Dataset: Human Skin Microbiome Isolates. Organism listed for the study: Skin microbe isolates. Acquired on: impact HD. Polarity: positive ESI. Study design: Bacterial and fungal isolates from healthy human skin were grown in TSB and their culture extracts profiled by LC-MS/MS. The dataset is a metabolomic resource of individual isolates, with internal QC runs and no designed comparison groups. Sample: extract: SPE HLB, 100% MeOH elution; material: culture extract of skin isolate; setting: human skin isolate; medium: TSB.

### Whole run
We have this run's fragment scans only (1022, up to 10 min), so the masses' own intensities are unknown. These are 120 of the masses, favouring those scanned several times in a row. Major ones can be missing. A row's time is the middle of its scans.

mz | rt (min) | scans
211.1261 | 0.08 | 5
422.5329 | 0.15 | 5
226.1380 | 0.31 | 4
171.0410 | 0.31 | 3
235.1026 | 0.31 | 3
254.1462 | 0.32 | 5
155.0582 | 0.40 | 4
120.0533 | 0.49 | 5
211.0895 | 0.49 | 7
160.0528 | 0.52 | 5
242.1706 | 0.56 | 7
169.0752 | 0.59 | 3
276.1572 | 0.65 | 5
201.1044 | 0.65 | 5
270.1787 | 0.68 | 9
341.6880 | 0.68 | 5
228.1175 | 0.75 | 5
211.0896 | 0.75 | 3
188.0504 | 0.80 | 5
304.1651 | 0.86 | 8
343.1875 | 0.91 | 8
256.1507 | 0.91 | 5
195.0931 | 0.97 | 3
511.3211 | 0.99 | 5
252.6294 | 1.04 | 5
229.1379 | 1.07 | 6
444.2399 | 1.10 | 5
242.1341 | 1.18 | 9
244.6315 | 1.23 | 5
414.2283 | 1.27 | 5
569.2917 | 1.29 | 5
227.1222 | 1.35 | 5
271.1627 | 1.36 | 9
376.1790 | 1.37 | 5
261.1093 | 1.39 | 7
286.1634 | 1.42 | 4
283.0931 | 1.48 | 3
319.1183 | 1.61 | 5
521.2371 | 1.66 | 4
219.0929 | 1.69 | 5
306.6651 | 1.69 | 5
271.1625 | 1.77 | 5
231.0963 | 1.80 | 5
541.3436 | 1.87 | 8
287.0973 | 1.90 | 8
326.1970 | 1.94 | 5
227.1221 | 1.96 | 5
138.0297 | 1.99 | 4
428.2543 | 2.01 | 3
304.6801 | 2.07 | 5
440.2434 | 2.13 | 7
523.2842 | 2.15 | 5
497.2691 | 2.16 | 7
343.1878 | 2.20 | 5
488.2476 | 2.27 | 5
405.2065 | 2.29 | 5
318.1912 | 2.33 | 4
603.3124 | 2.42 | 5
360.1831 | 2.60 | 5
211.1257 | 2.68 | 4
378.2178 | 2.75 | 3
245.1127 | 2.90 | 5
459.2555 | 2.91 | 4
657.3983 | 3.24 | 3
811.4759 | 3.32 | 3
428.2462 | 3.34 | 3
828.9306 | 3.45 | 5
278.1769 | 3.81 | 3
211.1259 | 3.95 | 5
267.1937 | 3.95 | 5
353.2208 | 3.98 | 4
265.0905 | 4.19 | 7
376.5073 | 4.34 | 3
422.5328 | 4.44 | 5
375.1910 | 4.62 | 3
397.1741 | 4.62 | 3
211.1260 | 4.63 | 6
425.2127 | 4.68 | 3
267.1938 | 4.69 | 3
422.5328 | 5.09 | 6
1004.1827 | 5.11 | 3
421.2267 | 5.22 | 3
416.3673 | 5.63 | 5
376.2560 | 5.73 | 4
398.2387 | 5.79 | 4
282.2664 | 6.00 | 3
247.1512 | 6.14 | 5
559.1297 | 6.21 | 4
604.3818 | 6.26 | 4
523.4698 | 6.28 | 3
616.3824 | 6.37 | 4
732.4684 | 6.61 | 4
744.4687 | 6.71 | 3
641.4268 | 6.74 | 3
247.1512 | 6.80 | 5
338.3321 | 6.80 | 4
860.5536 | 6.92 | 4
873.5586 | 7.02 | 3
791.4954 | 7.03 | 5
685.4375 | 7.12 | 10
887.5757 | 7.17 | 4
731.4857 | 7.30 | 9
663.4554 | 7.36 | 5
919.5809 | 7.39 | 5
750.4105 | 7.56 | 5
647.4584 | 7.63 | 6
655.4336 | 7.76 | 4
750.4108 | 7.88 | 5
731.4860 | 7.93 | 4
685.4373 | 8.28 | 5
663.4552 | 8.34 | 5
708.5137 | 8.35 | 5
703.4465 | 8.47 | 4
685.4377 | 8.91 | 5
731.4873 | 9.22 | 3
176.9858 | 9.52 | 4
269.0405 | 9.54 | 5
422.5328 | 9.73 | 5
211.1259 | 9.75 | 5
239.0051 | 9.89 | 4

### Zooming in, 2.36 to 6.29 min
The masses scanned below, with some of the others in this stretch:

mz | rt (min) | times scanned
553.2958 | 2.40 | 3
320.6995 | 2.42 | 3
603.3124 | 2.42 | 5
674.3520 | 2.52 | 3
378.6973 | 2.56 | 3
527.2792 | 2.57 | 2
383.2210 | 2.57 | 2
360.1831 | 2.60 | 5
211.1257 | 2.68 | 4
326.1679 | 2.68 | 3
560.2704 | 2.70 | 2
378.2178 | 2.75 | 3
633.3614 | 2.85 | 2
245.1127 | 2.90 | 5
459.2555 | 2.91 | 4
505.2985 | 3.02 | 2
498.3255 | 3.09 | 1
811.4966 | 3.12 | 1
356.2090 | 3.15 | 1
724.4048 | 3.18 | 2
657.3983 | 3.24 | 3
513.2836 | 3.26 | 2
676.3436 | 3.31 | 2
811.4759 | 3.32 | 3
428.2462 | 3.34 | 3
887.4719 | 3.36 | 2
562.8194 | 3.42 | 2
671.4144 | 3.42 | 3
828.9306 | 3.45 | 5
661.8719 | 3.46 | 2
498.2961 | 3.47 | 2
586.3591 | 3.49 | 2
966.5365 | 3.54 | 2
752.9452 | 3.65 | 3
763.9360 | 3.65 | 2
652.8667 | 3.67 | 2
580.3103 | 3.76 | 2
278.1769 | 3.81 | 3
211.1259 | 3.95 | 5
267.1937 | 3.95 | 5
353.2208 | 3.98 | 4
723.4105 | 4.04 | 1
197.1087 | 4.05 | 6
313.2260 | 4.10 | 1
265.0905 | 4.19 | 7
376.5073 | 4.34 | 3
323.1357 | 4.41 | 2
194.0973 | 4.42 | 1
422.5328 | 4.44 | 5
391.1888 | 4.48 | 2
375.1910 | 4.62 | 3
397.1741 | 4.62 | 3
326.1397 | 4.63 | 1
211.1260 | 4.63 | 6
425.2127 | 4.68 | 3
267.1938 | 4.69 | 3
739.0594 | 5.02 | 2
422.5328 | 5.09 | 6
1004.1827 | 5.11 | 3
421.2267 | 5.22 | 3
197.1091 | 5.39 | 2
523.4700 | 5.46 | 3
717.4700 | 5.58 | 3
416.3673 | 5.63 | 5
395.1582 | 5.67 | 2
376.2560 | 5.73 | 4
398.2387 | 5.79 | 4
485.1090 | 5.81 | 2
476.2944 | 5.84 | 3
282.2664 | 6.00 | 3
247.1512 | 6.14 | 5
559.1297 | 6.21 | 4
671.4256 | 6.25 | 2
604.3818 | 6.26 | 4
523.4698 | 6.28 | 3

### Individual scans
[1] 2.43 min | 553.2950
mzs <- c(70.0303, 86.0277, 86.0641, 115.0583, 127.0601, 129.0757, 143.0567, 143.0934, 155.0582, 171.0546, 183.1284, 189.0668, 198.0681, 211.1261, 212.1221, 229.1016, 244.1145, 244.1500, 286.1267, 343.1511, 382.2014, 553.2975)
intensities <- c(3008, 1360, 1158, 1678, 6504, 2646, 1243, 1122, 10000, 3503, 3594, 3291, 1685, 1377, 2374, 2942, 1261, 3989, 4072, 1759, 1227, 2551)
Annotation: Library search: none. No formula scored well.

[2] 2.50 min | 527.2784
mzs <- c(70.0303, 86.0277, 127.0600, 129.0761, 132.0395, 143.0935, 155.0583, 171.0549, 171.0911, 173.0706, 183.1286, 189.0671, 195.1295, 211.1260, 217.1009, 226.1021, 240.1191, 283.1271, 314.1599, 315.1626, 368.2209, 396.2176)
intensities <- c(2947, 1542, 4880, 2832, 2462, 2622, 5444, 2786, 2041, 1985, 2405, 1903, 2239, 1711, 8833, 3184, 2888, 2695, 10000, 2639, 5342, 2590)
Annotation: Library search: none. No formula scored well. Low-mass fragments fit 171.0911 C11H11N2+.

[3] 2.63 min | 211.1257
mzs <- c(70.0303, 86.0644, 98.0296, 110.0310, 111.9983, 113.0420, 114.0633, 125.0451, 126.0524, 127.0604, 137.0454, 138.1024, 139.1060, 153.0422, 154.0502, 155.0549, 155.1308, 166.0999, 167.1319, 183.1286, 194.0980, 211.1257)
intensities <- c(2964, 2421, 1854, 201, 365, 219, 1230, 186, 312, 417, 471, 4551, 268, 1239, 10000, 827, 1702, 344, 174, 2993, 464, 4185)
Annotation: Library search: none. No formula scored well.

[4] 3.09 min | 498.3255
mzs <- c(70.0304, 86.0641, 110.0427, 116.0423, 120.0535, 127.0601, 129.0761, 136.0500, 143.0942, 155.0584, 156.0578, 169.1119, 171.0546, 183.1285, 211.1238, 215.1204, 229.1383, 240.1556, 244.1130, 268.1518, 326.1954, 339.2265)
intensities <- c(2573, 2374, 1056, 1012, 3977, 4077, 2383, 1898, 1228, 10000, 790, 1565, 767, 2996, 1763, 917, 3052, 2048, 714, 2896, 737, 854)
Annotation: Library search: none. No formula scored well. Low-mass fragments fit 136.0500 C6H6N3O+.

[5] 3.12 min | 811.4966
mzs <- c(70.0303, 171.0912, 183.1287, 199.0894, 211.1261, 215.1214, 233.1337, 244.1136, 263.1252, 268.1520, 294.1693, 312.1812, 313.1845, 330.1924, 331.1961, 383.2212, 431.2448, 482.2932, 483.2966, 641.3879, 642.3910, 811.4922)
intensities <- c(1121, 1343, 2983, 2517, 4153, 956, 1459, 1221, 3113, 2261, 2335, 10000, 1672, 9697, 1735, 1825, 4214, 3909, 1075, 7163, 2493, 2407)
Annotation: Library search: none. No formula scored well. Low-mass fragments fit 171.0912 C11H11N2+.

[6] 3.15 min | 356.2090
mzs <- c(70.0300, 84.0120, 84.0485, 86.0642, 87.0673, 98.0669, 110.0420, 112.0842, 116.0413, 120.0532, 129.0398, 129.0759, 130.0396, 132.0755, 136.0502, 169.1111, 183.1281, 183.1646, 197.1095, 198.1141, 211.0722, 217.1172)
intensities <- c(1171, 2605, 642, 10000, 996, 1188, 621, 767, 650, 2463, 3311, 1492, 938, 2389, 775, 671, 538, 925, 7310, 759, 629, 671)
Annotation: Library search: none. No formula scored well. Low-mass fragments fit 136.0502 C6H6N3O+, 130.0396 C7H4N3+.

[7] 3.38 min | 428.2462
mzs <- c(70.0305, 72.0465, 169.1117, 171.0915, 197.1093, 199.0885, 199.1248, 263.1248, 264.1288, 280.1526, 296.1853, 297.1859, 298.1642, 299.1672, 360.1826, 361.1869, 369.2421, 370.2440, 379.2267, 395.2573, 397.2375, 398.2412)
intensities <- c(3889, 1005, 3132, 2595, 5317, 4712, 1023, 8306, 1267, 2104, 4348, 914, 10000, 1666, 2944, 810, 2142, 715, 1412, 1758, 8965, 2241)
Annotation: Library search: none. No formula scored well. Losses from the precursor: C5H8 to 360.1826. Low-mass fragments fit 171.0915 C11H11N2+.

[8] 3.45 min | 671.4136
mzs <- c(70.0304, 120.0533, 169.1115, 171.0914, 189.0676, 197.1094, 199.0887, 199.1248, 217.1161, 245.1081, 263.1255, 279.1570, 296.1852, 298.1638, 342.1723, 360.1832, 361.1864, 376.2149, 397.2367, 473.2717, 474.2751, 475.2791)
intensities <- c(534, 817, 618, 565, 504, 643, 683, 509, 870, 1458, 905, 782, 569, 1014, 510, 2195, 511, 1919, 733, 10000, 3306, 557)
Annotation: Tentative composition C35H55N6O7+. The call may need more than this one scan.
Annotated peaks:
473.2717 C20H37N6O7+
397.2367 C25H33O4+
376.2149 C24H28N2O2+•
360.1832 C23H24N2O2+•
298.1638 C13H22N4O4+•
296.1852 C16H26NO4+
279.1570 C12H19N6O2+
263.1255 C11H15N6O2+
245.1081 C17H13N2+
171.0914 C11H11N2+

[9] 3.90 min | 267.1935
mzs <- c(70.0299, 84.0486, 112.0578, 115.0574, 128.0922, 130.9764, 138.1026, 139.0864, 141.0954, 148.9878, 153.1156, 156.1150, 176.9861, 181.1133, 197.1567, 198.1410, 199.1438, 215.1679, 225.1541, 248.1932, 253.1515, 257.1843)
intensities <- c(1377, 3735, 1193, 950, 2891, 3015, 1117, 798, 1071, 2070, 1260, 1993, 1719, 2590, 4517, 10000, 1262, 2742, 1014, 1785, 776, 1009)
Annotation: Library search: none. No formula scored well. Low-mass fragments fit 138.1026 C7H12N3+.

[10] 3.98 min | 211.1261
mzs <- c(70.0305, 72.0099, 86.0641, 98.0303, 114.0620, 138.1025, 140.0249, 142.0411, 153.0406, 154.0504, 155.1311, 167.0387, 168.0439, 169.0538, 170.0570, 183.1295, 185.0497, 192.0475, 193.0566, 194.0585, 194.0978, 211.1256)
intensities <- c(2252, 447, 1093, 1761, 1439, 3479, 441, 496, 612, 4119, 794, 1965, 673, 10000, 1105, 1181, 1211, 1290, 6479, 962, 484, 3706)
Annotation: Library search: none. No formula scored well.

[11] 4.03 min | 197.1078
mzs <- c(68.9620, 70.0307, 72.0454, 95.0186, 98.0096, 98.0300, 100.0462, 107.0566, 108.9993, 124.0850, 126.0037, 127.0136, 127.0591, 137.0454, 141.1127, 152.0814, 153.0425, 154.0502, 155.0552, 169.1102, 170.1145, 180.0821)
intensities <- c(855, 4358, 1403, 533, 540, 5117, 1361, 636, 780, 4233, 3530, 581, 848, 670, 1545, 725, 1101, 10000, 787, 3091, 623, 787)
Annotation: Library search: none. No formula scored well.

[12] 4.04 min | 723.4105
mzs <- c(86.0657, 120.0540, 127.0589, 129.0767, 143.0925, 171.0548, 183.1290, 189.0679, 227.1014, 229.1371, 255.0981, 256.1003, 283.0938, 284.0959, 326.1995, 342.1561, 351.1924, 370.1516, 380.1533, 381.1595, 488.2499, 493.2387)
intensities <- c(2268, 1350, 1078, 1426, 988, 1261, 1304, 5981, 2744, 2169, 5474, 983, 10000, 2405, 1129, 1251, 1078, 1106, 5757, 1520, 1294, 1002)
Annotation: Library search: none. No formula scored well. Low-mass fragments fit 143.0925 C5H11N4O+.

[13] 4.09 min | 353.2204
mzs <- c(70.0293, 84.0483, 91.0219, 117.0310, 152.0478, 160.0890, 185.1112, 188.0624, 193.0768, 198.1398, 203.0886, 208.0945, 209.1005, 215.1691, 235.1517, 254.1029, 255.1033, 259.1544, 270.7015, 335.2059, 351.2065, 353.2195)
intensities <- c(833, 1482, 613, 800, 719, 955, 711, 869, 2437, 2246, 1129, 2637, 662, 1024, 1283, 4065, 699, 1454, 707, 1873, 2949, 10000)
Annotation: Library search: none. No formula scored well. Low-mass fragments fit 70.0293 C3H4NO+.

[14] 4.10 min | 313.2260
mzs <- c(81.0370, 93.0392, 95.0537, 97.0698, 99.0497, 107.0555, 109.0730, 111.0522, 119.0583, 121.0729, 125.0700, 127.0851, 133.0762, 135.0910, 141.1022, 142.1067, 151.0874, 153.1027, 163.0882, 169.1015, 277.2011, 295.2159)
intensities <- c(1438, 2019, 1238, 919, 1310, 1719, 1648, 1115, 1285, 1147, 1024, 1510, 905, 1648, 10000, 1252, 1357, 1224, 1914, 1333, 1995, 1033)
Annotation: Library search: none. No formula scored well. Losses from the precursor: H2O to 295.2159. Low-mass fragments fit 169.1015 C13H13+, 153.1027 C8H13N2O+, 141.1022 C7H13N2O+, 133.0762 C8H9N2+.

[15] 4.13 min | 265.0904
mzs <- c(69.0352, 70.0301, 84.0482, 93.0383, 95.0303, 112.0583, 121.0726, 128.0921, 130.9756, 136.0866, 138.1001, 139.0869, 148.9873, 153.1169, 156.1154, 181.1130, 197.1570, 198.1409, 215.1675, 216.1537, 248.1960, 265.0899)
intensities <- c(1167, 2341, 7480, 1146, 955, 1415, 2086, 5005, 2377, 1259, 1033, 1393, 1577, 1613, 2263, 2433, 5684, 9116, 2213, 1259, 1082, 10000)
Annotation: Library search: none. No formula scored well. Low-mass fragments fit 139.0869 C7H11N2O+, 136.0866 C7H10N3+.

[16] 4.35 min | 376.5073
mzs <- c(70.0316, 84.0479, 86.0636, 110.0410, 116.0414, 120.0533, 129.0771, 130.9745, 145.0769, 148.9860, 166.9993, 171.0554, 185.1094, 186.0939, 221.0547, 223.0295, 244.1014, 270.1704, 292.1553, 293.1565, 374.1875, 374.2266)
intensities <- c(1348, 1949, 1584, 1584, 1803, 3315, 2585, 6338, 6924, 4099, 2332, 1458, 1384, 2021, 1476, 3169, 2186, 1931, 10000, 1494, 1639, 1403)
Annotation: Likely inorganic or metal-containing ion. This scan alone may not settle the call.

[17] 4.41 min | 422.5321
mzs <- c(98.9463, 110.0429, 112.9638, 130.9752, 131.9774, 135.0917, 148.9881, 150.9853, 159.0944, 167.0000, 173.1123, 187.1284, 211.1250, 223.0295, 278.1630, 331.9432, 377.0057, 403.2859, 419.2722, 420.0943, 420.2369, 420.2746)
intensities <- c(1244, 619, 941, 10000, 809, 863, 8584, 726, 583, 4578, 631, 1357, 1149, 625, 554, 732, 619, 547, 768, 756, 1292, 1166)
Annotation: Likely inorganic or metal-containing ion.

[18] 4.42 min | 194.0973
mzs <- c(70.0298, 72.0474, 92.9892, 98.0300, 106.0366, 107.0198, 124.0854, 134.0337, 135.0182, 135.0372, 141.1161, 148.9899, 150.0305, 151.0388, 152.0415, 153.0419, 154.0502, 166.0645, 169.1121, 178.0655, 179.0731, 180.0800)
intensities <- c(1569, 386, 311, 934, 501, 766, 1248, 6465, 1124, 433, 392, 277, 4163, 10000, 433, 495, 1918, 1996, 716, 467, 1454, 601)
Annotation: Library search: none. No formula scored well. Losses from the precursor: C2H4 to 166.0645.

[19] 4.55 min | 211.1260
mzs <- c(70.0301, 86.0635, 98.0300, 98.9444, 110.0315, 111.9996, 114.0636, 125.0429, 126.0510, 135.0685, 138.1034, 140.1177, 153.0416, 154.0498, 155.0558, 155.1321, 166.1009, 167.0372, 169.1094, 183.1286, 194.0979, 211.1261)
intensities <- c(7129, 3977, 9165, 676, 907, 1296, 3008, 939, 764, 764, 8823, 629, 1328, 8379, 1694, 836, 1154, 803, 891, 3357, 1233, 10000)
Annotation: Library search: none. No formula scored well. Losses from the precursor: NH3 to 194.0979.

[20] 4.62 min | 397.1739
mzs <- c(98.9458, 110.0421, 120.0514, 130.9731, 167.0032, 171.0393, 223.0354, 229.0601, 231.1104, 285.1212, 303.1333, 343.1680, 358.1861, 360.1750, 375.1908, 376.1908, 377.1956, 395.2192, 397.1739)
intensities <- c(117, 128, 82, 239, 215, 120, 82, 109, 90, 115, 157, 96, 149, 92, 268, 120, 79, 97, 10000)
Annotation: Tentative composition C20H26N2NaO5+. This scan alone may not settle the call.

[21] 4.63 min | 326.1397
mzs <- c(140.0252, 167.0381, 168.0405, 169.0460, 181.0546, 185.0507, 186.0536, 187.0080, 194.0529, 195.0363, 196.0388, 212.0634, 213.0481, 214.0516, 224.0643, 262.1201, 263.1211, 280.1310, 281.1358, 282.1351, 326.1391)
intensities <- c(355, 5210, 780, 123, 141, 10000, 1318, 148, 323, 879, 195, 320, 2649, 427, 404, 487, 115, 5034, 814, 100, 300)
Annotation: Tentative composition C19H20NO4+. Much of the strong signal is not assigned to this ion.

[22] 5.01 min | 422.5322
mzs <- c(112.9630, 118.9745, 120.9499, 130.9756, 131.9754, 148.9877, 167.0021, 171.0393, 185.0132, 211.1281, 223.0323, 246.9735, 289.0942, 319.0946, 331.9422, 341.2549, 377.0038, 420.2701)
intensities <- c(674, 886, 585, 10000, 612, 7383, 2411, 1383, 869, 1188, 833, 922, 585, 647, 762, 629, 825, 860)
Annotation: Likely inorganic or metal-containing ion.

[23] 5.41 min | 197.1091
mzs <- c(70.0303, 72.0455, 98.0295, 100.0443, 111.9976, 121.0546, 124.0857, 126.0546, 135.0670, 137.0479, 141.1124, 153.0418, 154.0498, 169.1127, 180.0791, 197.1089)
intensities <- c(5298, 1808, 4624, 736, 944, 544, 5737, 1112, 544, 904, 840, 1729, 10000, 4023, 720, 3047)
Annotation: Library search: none. No formula scored well. Losses from the precursor: CO to 169.1127.

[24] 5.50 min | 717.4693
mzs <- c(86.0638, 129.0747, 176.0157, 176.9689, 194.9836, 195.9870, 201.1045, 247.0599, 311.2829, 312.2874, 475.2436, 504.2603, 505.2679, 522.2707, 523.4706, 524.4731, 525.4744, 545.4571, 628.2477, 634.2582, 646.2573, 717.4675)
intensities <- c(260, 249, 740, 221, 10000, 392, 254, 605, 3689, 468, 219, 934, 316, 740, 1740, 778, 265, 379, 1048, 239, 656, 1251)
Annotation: Tentative composition C36H71NaO10P+.
Annotated peaks:
717.4675 C36H71NaO10P+ precursor
247.0599 C13H11O5+

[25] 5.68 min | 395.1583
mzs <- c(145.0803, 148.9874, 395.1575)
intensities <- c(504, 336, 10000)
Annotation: Tentative composition C20H24N2NaO5+. This scan alone may not settle the call.

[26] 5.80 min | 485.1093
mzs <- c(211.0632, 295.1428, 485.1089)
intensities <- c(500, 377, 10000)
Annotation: Likely siloxane background ion. This scan alone may not settle the call.

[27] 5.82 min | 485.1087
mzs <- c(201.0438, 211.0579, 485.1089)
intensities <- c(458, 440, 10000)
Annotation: Likely siloxane background ion. This scan alone may not settle the call.

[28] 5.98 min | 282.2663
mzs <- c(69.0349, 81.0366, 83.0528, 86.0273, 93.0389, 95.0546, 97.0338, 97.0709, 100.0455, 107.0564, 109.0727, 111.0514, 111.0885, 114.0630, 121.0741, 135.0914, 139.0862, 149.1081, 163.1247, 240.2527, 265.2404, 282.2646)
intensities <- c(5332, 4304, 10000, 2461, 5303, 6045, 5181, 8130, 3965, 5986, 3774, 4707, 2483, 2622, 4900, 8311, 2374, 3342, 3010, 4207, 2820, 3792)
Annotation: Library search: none. No formula scored well. Losses from the precursor: NH3 to 265.2404.

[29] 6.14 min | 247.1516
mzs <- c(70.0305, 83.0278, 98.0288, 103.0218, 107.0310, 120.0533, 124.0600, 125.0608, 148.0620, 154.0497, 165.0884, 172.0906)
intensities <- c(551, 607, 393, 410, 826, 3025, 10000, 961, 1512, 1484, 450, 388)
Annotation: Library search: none. No formula scored well.

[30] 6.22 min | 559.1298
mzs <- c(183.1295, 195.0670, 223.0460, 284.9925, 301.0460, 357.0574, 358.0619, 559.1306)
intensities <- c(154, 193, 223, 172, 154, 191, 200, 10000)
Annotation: Tentative composition C26H25ClN6NaO3S+. This scan alone may not settle the call.
Possible structures for C26H25ClN6O3S [M+Na]+ (probability):
N#CCCN(C1CCCC1)S(=O)(=O)c1ccc(Nc2ncc3c(n2)-c2ccc(Cl)cc2NC(=O)C3)cc1, p=0.08
[C-]#[N+]CCN(C1CCCC1)S(=O)(=O)c1ccc(Nc2ncc3c(n2)-c2ccc(Cl)cc2NC(=O)C3)cc1, p=0.03
not listed, p=0.89
Annotated peaks:
559.1306 C26H25ClN6NaO3S+ precursor
223.0460 C6H9ClN6Na+

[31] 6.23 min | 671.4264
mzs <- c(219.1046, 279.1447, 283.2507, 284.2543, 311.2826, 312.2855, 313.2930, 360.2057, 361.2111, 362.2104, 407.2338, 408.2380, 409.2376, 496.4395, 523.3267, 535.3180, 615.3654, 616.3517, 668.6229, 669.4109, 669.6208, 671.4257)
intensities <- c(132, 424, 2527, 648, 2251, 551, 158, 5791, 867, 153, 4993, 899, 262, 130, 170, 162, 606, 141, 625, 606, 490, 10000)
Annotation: Tentative composition C34H65NaO9P+. Another ion of the same compound would help confirm this.

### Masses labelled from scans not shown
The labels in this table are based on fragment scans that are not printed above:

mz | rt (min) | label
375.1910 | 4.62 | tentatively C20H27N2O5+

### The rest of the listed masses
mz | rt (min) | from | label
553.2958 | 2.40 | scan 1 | unknown
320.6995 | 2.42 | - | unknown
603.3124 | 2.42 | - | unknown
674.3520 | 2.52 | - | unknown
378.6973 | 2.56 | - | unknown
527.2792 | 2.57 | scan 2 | unknown
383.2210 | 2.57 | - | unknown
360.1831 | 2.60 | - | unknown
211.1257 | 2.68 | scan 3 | unknown
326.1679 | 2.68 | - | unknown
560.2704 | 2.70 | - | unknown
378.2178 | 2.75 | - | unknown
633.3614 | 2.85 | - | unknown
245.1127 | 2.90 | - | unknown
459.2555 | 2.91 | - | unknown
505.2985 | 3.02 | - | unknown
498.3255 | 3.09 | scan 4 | unknown
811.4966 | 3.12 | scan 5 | unknown
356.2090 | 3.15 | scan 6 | unknown
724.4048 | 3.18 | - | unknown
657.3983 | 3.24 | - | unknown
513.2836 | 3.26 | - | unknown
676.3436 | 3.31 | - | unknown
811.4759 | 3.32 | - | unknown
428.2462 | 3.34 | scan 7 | unknown
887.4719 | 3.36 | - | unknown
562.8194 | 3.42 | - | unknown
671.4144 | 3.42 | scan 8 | tentatively C35H55N6O7+
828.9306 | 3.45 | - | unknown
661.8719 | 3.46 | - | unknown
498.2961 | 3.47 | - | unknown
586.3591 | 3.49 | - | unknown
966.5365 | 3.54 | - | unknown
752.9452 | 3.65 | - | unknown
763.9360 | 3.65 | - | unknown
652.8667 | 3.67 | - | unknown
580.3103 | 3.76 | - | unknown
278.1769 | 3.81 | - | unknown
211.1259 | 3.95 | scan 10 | unknown
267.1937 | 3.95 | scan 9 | unknown
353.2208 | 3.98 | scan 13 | unknown
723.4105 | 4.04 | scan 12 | unknown
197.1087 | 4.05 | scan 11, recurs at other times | unknown (perhaps background, or a peak's tail)
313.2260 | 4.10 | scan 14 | unknown
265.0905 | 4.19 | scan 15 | unknown
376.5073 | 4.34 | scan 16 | probably an inorganic or metal-containing ion
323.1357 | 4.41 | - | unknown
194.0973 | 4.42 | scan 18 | unknown
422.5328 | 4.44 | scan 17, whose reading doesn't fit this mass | unknown
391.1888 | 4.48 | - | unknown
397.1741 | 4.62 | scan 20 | tentatively C20H26N2NaO5+
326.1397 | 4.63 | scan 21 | tentatively C19H20NO4+ (the spectrum may be mixed)
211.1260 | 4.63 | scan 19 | unknown
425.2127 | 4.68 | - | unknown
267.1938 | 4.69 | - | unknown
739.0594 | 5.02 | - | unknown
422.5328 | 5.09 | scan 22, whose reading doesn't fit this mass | unknown
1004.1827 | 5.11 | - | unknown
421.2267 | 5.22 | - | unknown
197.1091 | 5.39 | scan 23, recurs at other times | unknown (perhaps background, or a peak's tail)
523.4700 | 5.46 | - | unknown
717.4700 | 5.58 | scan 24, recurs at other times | tentatively C36H71NaO10P+ (perhaps background, or a peak's tail)
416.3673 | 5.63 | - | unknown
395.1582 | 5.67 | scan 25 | tentatively C20H24N2NaO5+
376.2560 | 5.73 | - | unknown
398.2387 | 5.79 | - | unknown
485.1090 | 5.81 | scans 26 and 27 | probably a siloxane background ion
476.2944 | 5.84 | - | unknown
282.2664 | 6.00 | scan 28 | unknown
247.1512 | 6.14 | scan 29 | unknown
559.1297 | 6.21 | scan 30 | tentatively C26H25ClN6NaO3S+
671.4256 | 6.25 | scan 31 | tentatively C34H65NaO9P+
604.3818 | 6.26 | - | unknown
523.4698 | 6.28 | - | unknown